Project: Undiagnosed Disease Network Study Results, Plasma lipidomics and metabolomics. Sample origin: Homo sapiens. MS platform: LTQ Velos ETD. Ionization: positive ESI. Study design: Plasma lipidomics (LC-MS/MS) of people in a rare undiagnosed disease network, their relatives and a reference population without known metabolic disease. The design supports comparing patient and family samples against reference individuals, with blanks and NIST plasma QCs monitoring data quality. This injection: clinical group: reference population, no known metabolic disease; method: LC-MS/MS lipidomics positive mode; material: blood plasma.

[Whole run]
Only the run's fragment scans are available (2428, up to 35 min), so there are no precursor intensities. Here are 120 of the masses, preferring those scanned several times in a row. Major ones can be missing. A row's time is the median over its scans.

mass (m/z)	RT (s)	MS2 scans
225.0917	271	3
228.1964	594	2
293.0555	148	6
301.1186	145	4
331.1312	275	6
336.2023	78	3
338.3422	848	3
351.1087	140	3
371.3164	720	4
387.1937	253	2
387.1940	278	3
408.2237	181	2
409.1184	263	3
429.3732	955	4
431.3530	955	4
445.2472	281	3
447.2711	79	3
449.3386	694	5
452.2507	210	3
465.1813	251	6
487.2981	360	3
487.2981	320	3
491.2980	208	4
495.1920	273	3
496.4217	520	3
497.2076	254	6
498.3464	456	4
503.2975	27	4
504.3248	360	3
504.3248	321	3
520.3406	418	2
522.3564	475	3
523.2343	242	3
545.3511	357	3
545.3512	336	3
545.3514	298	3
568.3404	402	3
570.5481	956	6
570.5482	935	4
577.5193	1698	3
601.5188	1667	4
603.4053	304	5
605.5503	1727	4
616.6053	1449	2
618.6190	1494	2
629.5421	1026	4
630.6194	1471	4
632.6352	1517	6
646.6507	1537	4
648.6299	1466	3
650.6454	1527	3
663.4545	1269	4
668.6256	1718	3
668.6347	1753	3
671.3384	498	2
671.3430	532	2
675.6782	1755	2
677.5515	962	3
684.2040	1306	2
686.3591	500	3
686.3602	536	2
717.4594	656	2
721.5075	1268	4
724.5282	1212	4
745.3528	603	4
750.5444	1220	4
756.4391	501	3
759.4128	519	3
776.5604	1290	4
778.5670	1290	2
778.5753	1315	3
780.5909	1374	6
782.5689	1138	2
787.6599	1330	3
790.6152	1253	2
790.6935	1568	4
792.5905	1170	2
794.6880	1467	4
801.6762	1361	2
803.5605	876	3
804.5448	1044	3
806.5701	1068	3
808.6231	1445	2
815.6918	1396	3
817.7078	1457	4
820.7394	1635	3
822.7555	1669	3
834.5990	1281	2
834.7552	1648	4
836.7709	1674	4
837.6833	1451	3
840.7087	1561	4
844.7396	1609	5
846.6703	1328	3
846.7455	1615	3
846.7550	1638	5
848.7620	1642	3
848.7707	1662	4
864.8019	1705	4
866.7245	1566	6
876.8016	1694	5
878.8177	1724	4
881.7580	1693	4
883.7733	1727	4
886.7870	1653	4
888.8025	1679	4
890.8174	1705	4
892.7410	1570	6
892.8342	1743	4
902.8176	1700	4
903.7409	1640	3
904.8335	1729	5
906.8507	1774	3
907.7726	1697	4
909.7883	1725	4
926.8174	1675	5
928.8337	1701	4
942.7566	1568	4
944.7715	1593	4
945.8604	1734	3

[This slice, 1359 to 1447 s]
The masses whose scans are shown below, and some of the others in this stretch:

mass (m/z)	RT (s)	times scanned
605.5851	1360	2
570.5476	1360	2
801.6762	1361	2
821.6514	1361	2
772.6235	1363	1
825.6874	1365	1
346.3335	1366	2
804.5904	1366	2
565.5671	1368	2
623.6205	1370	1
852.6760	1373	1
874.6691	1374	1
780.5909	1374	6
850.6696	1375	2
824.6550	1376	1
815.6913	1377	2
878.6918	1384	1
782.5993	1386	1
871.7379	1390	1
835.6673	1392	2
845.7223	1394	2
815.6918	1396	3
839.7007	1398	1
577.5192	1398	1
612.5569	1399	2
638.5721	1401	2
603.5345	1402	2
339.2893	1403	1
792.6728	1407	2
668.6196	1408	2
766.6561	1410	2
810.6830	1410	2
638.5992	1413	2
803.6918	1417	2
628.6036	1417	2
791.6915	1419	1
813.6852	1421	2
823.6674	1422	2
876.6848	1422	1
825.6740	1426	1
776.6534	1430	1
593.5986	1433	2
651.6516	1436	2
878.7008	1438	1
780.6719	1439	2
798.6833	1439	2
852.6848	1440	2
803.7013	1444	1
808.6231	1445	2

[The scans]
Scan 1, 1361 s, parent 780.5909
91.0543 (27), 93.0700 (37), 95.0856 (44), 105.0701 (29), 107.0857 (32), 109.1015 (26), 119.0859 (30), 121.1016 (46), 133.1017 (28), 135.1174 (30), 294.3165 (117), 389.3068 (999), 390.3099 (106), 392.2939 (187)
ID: The ion is C45H83NO7P+.
Peak formulas, by exact mass:
- 392.2939 = C20H43NO4P+
- 389.3068 = C25H41O3+
- 294.3165 = C20H40N+
- 121.1016 = C9H13+
- 95.0856 = C7H11+

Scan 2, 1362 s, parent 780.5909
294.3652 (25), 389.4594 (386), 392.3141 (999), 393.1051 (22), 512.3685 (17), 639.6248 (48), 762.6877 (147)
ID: Tentative composition C45H83NO7P+.

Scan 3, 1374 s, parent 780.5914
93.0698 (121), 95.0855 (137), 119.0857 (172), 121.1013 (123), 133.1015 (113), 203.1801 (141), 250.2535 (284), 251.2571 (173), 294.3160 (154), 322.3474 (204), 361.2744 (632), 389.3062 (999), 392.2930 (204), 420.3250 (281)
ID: The ion is C45H83NO7P+.
Peak formulas, by exact mass:
- 420.3250 = C22H47NO4P+
- 392.2930 = C20H43NO4P+
- 389.3062 = C25H41O3+
- 361.2744 = C23H37O3+
- 322.3474 = C22H44N+
- 294.3160 = C20H40N+
- 250.2535 = C17H32N+
- 203.1801 = C15H23+
- 133.1015 = C10H13+
- 121.1013 = C9H13+
- 119.0857 = C9H11+
- 95.0855 = C7H11+
- 93.0698 = C7H9+

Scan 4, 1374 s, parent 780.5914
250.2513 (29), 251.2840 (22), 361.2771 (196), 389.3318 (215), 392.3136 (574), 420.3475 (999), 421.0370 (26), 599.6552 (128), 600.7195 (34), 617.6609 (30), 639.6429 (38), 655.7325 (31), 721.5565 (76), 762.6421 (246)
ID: Tentative composition C45H83NO7P+. This scan alone may not settle the call.
Peak formulas, by exact mass:
- 721.5565 = C43H78O6P+ loss of C2H5NO
- 420.3475 = C26H46NO3+
- 361.2771 = C26H35N+•

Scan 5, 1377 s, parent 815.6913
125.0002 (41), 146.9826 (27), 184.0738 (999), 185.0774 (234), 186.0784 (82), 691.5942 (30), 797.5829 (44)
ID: Likely the lipid SM 42:2;O2 (C47H93N2O6P, [M+H]+). The selected precursor is its M+2 isotope peak.

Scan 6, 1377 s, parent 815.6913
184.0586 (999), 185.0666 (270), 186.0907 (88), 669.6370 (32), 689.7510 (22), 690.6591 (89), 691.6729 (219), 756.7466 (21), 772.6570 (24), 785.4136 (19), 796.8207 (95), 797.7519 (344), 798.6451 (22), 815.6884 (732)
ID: Tentative composition C47H94N2O6P+. The selected precursor is its M+2 isotope peak.

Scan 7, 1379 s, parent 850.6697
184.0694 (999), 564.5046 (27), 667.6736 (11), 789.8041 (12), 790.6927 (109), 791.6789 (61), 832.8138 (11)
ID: Tentative composition C50H93NO7P+.

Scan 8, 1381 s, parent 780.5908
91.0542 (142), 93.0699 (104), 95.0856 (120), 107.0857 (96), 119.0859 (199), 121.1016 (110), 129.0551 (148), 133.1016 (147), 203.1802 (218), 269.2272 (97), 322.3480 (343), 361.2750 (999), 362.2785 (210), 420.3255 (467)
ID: The ion is C45H83NO7P+.
Peak formulas, by exact mass:
- 361.2750 = C23H37O3+
- 322.3480 = C22H44N+
- 269.2272 = C20H29+
- 203.1802 = C15H23+
- 133.1016 = C10H13+
- 129.0551 = C6H9O3+
- 121.1016 = C9H13+
- 119.0859 = C9H11+
- 107.0857 = C8H11+
- 95.0856 = C7H11+
- 93.0699 = C7H9+
- 91.0542 = C7H7+

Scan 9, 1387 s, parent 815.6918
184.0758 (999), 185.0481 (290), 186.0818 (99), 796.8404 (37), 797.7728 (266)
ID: Tentative composition C47H94N2O6P+. The selected precursor is its M+2 isotope peak.

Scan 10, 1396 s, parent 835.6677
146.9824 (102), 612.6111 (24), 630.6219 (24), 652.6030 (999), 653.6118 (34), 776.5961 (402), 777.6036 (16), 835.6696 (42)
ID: Lipid SM 42:2;O2 (C47H93N2O6P, [M+Na]+); chains and positions are not fixed.
Peak formulas, by exact mass:
- 835.6696 = C47H93N2NaO6P+ precursor
- 776.5961 = C44H84NNaO6P+ loss of C3H9N
- 146.9824 = C2H5NaO4P+

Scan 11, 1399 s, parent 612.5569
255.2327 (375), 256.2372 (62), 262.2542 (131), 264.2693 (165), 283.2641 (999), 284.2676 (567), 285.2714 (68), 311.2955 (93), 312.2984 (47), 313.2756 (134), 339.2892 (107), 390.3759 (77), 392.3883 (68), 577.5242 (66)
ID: Tentative composition C37H74NO5+.
Peak formulas, by exact mass:
- 392.3883 = C26H50NO+
- 339.2892 = C21H39O3+
- 313.2756 = C19H37O3+
- 311.2955 = C20H39O2+
- 283.2641 = C18H35O2+
- 264.2693 = C18H34N+
- 262.2542 = C18H32N+
- 255.2327 = C16H31O2+

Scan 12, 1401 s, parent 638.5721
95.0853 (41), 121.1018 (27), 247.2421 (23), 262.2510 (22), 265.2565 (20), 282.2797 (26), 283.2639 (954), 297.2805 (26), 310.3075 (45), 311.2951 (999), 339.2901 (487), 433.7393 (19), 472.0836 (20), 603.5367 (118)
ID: Level 3: DG 18:1_18:1 | C39H72O5 | [M+NH4]+.
Peak formulas, by exact mass:
- 603.5367 = C39H71O4+ loss of H2O + NH3
- 339.2901 = C21H39O3+
- 311.2951 = C20H39O2+
- 283.2639 = C18H35O2+
- 95.0853 = C7H11+

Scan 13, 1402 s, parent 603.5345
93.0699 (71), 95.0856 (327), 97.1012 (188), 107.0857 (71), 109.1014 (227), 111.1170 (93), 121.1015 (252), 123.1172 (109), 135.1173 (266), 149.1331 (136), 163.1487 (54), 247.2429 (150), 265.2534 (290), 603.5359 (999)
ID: Ion C39H71O4+, likely [M+H-H2O]+ of C39H72O5; structure open.
Peak formulas, by exact mass:
- 603.5359 = C39H71O4+ precursor
- 265.2534 = C18H33O+
- 247.2429 = C18H31+
- 163.1487 = C12H19+
- 149.1331 = C11H17+
- 135.1173 = C10H15+
- 123.1172 = C9H15+
- 121.1015 = C9H13+
- 111.1170 = C8H15+
- 109.1014 = C8H13+
- 107.0857 = C8H11+
- 97.1012 = C7H13+
- 95.0856 = C7H11+
- 93.0699 = C7H9+

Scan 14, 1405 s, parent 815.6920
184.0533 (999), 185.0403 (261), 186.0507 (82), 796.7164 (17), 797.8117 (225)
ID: Tentatively the lipid SM 42:2;O2 (C47H93N2O6P, [M+H]+). The selected precursor is its M+2 isotope peak.

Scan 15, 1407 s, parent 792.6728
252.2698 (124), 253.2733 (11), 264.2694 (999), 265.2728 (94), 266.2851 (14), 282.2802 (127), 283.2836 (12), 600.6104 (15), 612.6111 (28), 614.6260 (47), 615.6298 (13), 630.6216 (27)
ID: Likely the lipid HexCer 42:2;O2 (C48H91NO8, [M+H-H2O]+).
Peak formulas, by exact mass:
- 614.6260 = C42H80NO+ loss of C6H10O6
- 282.2802 = C18H36NO+
- 264.2694 = C18H34N+
- 252.2698 = C17H34N+

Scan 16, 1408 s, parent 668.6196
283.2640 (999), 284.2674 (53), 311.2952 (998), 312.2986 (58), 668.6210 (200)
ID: Tentative composition C41H82NO5+.
Peak formulas, by exact mass:
- 668.6210 = C41H82NO5+ precursor
- 311.2952 = C20H39O2+
- 283.2640 = C18H35O2+

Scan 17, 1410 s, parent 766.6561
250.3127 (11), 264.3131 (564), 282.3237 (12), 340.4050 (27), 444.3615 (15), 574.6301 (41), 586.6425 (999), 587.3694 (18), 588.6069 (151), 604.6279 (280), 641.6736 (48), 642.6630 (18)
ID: Ion C46H88NO7+, likely [M+H-H2O]+ of C46H89NO8; structure open. This scan alone may not settle the call.
Peak formulas, by exact mass:
- 588.6069 = C40H78NO+ loss of C6H10O6
- 574.6301 = C40H80N+ loss of C6H8O7

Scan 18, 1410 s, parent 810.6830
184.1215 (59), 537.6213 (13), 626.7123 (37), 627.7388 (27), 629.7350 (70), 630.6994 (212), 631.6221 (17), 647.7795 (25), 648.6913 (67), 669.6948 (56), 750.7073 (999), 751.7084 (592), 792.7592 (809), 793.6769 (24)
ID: The ion is C48H92NO8+. This scan alone may not settle the call. Some main peaks are unassigned, so the spectrum may be mixed.

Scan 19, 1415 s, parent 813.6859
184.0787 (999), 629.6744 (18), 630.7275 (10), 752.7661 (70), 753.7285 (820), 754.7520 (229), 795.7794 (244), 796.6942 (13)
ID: Tentative composition C47H94N2O6P+. Some main peaks are unassigned, so the spectrum may be mixed.

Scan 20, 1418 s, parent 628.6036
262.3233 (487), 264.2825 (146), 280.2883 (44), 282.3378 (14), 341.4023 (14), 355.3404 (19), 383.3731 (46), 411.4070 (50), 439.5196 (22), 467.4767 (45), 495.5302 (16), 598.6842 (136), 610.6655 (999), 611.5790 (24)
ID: Likely inorganic or metal-containing ion.

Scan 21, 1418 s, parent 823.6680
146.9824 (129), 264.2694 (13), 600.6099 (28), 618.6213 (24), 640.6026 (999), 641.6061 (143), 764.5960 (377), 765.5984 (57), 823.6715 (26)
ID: Ion C46H93N2NaO6P+, likely [M+Na]+ of C46H93N2O6P; structure open.
Peak formulas, by exact mass:
- 823.6715 = C46H93N2NaO6P+ precursor
- 764.5960 = C43H84NNaO6P+ loss of C3H9N
- 146.9824 = C2H5NaO4P+

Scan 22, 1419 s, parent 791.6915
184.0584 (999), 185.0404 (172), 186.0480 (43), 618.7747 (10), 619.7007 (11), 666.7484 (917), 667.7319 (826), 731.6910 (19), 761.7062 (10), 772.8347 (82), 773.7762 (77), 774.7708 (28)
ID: Tentative composition C45H94N2O6P+. The selected precursor is its M+2 isotope peak.

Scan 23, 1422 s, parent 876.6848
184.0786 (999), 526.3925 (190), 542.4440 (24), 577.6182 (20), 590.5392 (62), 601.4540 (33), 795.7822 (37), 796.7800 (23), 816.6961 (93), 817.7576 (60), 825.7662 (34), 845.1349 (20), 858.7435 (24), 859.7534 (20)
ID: Tentative composition C52H95NO7P+.

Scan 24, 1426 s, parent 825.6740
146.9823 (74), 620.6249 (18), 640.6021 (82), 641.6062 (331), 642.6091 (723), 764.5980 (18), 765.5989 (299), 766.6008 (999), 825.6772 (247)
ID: Likely the lipid SM 41:1;O2 (C46H93N2O6P, [M+Na]+). The selected precursor is its M+2 isotope peak.

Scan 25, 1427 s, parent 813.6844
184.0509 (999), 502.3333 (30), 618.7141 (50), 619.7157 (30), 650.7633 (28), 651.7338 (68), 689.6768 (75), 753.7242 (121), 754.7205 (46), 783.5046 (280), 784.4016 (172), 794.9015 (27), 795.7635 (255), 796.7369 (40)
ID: Likely the lipid SM 42:2;O2 (C47H93N2O6P, [M+H]+). This scan alone may not settle the call.

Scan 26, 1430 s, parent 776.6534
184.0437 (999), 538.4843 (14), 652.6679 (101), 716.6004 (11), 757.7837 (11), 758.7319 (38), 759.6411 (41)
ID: Tentative composition C44H91NO7P+. Class: Glycerophospholipids. This scan alone may not settle the call.

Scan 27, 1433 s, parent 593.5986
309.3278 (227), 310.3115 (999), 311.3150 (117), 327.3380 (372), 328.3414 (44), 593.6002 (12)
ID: [M+H]+ of C38H76N2O2; probably CCCCCCCCCCCCCCCCCC(=O)NCCNC(=O)CCCCCCCCCCCCCCCCC or a near isomer. Class: Fatty Acyls.
Peak formulas, by exact mass:
- 593.6002 = C38H77N2O2+ precursor
- 327.3380 = C20H43N2O+
- 310.3115 = C20H40NO+
- 309.3278 = C20H41N2+

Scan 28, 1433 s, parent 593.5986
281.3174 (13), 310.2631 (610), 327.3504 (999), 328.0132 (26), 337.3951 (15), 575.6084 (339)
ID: Tentative composition C38H77N2O2+. This scan alone may not settle the call.
Structure candidates for C38H76N2O2 [M+H]+, most likely first:
- CCCCCCCCCCCCCCCCCC(=O)NCCNC(=O)CCCCCCCCCCCCCCCCC (24%)
- something else (76%)

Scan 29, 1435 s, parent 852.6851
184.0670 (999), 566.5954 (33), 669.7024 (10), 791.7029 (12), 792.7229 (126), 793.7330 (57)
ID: Tentative composition C50H95NO7P+. This scan alone may not settle the call. Some main peaks are unassigned, so the spectrum may be mixed.

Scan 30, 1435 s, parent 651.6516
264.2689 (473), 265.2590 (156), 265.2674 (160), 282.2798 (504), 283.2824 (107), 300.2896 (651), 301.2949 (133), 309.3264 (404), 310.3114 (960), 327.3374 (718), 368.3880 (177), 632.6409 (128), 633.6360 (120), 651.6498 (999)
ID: Likely inorganic or metal-containing ion. This scan alone may not settle the call.

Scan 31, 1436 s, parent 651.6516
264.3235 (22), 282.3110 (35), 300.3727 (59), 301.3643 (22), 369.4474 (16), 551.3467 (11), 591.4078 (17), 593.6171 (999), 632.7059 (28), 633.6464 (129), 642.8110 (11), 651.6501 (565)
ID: Likely inorganic or metal-containing ion. This scan alone may not settle the call.

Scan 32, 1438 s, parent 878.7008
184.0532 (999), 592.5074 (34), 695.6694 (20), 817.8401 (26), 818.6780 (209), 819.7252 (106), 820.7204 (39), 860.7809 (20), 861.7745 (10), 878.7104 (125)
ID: Likely the lipid PC O-44:5 (C52H96NO7P, [M+H]+). This scan alone may not settle the call.
Peak formulas, by exact mass:
- 878.7104 = C52H97NO7P+ precursor
- 818.6780 = C50H93NO5P+ loss of C2H4O2

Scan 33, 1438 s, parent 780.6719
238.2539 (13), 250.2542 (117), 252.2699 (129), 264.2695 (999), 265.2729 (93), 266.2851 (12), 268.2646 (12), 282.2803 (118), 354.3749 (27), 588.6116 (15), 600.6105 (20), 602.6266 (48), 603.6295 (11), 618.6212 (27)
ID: Ion C47H90NO7+, likely [M+H-H2O]+ of C47H91NO8; structure open.
Peak formulas, by exact mass:
- 602.6266 = C41H80NO+ loss of C6H10O6
- 282.2803 = C18H36NO+
- 264.2695 = C18H34N+
- 252.2699 = C17H34N+
- 250.2542 = C17H32N+

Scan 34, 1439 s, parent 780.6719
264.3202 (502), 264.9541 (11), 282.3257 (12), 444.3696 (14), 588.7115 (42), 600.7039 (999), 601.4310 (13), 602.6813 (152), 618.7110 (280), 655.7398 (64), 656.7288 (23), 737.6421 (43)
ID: The ion is C47H90NO7+. This scan alone may not settle the call. Some main peaks are unassigned, so the spectrum may be mixed.

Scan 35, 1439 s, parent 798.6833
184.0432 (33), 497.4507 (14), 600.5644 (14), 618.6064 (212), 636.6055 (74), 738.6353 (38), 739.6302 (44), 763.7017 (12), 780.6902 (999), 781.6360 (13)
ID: The ion is C47H92NO8+. This scan alone may not settle the call. Some main peaks are unassigned, so the spectrum may be mixed.

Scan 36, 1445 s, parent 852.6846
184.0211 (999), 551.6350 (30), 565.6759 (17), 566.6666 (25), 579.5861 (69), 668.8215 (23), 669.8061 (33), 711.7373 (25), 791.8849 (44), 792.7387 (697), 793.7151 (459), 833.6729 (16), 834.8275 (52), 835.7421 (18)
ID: Tentative composition C50H95NO7P+. This scan alone may not settle the call.

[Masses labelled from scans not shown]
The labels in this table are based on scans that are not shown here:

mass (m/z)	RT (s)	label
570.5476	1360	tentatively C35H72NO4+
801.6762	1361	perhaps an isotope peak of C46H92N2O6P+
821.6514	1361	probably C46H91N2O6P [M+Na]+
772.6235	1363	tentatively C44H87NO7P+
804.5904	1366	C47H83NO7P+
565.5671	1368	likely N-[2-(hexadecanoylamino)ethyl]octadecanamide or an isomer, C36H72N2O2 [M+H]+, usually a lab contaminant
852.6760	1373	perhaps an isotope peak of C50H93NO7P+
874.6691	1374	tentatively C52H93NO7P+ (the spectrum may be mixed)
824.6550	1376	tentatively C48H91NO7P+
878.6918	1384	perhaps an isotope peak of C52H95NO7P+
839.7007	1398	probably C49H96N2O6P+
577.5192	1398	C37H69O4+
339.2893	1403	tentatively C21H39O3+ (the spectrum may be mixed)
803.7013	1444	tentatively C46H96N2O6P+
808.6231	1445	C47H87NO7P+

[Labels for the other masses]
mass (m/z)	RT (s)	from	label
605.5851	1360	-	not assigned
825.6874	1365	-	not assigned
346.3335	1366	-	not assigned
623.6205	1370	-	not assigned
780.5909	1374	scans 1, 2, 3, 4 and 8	C45H83NO7P+
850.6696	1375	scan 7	tentatively C50H93NO7P+
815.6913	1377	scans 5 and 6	perhaps an isotope peak of C47H94N2O6P+
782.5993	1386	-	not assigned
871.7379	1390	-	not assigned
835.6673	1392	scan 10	SM 42:2;O2, C47H93N2O6P [M+Na]+
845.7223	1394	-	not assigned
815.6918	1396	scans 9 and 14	perhaps an isotope peak of C47H94N2O6P+
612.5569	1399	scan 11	tentatively C37H74NO5+
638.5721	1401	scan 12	DG 18:1_18:1, C39H72O5 [M+NH4]+
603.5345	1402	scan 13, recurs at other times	probably C39H72O5 [M+H-H2O]+ (perhaps background, or a peak's tail)
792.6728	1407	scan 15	likely HexCer 42:2;O2, C48H91NO8 [M+H-H2O]+
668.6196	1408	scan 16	tentatively C41H82NO5+
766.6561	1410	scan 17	probably C46H89NO8 [M+H-H2O]+
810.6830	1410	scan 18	probably C48H92NO8+ (the spectrum may be mixed)
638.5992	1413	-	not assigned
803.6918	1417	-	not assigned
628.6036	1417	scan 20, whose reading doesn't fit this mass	not assigned
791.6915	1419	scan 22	perhaps an isotope peak of C45H94N2O6P+
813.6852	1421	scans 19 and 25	likely SM 42:2;O2, C47H93N2O6P [M+H]+
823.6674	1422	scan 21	probably C46H93N2O6P [M+Na]+
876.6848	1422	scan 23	tentatively C52H95NO7P+
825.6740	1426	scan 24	perhaps an isotope peak of C46H93N2NaO6P+
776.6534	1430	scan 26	tentatively C44H91NO7P+
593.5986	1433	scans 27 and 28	likely CCCCCCCCCCCCCCCCCC(=O)NCCNC(=O)CCCCCCCCCCCCCCCCC or an isomer, C38H76N2O2 [M+H]+, usually a lab contaminant
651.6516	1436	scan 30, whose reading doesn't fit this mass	not assigned
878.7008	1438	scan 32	likely PC O-44:5, C52H96NO7P [M+H]+
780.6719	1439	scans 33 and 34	probably C47H91NO8 [M+H-H2O]+
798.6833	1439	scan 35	probably C47H92NO8+ (the spectrum may be mixed)
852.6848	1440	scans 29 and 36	tentatively C50H95NO7P+ (the spectrum may be mixed)